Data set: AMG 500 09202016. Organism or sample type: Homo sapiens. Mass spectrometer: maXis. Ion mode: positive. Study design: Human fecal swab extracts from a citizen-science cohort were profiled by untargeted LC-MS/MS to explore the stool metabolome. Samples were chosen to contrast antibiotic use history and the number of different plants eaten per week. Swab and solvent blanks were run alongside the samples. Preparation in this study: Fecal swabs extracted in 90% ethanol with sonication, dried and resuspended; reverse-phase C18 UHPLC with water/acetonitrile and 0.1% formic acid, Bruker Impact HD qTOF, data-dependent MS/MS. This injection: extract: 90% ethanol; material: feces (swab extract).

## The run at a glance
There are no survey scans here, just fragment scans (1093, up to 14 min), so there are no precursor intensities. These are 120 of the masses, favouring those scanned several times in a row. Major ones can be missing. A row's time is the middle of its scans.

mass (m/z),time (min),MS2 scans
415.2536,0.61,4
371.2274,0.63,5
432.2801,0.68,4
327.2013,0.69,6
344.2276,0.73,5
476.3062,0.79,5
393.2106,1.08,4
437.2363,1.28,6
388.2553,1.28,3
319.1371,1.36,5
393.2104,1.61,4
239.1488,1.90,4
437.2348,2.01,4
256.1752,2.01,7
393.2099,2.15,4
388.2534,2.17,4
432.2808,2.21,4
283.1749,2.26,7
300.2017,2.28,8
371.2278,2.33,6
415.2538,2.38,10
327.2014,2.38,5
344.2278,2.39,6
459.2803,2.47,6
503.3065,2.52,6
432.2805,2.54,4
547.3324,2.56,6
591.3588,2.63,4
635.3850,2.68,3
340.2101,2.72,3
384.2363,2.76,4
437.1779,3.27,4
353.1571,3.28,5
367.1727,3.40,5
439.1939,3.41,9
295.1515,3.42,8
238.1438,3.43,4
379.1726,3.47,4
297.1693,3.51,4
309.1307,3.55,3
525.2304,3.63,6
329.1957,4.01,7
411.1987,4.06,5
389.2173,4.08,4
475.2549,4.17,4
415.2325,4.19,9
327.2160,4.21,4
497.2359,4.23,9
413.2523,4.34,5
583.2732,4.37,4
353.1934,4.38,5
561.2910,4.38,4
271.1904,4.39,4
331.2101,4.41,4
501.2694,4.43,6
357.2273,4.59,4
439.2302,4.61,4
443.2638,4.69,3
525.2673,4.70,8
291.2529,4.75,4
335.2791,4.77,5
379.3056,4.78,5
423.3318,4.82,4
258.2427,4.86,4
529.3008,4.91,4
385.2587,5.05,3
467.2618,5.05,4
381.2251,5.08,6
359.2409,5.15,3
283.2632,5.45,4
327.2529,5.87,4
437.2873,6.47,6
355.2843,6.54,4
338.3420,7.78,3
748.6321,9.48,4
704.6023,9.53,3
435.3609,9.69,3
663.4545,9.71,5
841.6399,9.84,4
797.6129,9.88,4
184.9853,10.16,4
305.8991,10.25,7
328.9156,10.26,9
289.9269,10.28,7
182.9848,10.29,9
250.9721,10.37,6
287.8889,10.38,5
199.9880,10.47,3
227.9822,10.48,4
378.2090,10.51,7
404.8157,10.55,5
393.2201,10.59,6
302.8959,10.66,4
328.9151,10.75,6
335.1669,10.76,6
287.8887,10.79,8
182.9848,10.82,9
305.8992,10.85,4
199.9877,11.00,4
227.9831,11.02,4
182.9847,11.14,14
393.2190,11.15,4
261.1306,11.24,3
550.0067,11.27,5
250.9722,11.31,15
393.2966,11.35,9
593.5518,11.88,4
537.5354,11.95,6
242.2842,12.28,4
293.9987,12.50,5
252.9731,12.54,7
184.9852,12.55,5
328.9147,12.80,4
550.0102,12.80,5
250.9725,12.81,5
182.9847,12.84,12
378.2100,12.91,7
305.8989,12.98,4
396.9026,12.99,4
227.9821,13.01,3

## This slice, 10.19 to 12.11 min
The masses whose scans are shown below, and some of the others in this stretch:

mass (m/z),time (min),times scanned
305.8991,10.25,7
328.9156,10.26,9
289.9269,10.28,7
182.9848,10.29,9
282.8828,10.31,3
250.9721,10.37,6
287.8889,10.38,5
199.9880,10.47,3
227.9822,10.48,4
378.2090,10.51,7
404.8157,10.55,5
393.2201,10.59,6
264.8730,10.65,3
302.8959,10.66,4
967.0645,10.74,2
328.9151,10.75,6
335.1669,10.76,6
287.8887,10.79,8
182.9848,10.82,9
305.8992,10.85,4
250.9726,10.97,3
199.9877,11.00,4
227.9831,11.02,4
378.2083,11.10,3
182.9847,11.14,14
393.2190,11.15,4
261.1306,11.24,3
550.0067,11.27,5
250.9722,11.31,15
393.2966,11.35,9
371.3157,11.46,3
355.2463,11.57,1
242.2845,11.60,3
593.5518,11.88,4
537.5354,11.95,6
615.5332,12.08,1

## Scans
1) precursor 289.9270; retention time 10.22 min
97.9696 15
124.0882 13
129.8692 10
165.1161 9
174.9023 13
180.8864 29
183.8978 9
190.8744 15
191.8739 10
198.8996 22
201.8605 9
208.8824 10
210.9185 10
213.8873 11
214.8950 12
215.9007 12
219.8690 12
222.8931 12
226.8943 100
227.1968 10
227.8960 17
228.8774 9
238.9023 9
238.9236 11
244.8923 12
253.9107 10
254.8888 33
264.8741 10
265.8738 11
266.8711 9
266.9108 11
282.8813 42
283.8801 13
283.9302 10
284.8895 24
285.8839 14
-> Neutral losses: H2O + NH3 to 254.8888, C2H5NO2 to 214.8950. Formula: undetermined. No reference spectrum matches.

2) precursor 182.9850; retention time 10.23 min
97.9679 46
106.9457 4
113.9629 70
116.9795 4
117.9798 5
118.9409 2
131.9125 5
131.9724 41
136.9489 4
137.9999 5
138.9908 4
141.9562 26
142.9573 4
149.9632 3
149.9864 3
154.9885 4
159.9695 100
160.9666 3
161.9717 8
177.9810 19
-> Reads as inorganic or metal-containing ion. Confidence 0.80.

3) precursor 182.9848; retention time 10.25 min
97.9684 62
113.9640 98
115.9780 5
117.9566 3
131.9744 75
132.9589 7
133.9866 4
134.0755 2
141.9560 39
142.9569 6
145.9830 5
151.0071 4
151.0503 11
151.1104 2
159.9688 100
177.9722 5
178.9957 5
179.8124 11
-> Reads as inorganic or metal-containing ion. Confidence 0.80.

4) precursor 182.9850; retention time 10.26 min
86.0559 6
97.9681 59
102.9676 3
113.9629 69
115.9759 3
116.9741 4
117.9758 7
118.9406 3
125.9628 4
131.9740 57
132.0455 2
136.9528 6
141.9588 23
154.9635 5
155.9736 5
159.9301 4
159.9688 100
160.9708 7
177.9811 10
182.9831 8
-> Reads as inorganic or metal-containing ion. Confidence 0.80.

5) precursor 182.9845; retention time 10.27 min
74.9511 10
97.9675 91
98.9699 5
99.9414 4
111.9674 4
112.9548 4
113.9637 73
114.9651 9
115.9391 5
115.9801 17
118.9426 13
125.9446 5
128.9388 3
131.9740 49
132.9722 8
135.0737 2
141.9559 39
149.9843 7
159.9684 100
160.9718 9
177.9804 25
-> Reads as inorganic or metal-containing ion. Confidence 0.80.

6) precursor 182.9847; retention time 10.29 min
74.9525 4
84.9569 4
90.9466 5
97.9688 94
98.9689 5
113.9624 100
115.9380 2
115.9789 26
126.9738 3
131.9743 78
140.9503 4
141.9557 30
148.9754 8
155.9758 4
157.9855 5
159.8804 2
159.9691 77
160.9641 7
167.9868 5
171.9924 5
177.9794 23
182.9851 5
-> Reads as inorganic or metal-containing ion. Confidence 0.80.

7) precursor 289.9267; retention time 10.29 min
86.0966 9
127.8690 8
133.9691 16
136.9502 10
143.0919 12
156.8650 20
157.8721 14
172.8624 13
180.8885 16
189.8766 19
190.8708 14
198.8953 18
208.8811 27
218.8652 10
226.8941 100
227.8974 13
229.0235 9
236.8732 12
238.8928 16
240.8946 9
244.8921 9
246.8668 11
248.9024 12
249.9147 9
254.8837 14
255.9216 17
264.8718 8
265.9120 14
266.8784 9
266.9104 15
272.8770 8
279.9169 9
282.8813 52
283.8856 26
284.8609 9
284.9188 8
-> Low-mass fragments fit 86.0966 C5H12N+. Formula: undetermined. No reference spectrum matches.

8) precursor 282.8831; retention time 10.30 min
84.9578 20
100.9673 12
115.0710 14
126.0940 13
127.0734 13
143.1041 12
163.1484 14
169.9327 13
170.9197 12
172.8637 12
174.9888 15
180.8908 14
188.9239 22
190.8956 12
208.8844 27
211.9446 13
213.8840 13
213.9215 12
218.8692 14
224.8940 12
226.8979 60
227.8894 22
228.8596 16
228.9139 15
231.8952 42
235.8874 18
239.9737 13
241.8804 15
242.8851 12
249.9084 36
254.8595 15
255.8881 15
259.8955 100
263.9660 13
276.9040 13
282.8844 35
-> Formula: undetermined. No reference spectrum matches.

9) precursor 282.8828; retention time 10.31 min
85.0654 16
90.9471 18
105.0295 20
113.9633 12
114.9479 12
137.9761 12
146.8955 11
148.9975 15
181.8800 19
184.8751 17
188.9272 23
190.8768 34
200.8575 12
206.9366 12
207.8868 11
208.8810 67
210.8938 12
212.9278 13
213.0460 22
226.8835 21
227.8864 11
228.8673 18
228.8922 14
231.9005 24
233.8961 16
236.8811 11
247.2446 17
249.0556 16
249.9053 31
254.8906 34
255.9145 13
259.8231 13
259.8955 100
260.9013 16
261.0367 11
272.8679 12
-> Neutral losses: C2H2O3 to 208.8810. Formula: undetermined. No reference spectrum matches.

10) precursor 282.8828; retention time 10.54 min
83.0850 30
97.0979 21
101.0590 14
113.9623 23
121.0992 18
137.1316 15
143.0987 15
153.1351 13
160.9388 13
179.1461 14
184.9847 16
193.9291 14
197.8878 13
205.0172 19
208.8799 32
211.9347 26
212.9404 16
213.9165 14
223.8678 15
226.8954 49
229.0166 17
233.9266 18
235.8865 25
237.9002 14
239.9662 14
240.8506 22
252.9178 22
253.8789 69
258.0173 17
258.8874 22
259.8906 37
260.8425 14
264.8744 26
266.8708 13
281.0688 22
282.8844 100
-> Formula: undetermined. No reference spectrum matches.

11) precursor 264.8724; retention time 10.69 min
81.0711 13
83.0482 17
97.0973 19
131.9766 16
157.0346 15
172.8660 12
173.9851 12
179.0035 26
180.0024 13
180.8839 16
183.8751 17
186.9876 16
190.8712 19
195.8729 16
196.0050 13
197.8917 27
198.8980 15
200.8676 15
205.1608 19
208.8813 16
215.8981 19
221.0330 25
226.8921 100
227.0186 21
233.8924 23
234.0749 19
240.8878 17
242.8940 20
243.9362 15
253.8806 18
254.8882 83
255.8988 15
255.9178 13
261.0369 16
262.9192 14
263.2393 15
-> Ion formula probably C8H3BrKOS+. Much of the strong signal is not assigned to this ion.

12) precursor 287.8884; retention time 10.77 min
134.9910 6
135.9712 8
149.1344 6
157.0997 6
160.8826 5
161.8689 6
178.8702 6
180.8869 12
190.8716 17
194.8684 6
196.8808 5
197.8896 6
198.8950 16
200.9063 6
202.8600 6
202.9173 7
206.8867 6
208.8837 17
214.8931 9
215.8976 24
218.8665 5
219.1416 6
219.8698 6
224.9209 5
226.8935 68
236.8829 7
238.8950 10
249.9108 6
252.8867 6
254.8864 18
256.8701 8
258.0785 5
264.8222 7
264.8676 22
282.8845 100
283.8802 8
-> Reads as inorganic or metal-containing ion. Confidence 0.80.

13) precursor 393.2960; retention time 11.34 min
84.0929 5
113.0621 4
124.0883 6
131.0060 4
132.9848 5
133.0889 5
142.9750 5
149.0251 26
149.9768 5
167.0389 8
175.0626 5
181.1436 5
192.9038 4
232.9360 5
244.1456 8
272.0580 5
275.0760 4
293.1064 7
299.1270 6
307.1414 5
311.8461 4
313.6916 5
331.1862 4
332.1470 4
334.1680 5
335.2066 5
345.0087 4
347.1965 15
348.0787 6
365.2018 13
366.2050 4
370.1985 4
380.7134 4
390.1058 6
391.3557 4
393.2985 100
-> Composition C22H42NaO4+; not identified further. Another ion of the same compound would help confirm this.

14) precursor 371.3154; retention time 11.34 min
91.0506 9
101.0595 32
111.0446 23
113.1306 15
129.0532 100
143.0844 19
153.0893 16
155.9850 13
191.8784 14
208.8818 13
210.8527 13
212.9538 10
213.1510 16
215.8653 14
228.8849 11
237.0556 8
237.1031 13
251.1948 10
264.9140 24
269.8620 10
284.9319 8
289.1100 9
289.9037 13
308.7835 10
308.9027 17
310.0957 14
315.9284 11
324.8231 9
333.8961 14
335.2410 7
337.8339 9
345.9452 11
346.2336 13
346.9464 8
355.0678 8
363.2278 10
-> Composition C22H43O4+; not identified further. Much of the strong signal is not assigned to this ion.

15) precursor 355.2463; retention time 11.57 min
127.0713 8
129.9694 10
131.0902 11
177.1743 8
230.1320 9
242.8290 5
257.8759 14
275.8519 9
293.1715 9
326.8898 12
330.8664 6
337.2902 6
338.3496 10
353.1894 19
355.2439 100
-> Ion formula probably C18H36NaO5+. Another ion of the same compound would help confirm this.

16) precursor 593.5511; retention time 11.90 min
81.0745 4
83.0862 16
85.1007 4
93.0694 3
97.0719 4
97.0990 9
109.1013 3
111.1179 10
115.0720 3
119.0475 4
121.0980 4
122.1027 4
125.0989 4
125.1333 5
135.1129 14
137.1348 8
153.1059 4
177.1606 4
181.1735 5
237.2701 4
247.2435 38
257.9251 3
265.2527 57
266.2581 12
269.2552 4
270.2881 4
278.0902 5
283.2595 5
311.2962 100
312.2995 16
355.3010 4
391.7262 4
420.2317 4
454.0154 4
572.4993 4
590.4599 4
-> Composition C38H73O4+; not identified further. A better scan would help confirm this.

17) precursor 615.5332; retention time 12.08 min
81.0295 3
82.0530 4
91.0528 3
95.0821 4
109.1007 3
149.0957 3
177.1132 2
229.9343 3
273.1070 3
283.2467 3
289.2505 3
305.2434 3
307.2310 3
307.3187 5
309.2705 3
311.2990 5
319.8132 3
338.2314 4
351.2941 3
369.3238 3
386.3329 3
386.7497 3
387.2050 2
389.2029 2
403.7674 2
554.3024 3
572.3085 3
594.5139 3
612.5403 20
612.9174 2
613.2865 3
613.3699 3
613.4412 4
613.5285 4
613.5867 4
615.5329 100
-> Composition C38H72NaO4+; not identified further. Another ion of the same compound would help confirm this.

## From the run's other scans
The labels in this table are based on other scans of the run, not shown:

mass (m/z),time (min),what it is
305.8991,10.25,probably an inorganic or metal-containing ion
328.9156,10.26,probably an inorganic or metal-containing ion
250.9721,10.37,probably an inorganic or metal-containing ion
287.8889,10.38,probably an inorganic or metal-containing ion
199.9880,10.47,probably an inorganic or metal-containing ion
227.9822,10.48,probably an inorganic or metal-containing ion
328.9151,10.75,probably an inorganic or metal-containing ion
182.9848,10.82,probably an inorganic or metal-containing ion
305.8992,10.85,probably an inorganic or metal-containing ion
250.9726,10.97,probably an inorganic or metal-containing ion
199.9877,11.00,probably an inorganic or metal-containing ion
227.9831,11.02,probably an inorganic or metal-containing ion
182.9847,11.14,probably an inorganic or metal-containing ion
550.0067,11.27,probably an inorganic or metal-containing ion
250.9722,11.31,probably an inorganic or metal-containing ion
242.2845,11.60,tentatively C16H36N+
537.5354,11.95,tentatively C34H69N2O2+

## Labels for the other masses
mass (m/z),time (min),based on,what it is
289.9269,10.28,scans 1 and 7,unknown
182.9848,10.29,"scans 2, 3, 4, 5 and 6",probably an inorganic or metal-containing ion
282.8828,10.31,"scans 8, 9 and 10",unknown
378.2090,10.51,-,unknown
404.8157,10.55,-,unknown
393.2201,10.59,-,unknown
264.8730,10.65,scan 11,tentatively C8H3BrKOS+ (the spectrum may be mixed)
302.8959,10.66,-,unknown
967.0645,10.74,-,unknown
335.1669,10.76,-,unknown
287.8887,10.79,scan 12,probably an inorganic or metal-containing ion
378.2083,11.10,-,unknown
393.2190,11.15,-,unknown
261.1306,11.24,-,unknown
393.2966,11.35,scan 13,probably C22H42NaO4+
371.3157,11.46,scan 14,probably C22H43O4+ (the spectrum may be mixed)
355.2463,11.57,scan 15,tentatively C18H36NaO5+
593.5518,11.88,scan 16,probably C38H73O4+
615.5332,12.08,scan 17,probably C38H72NaO4+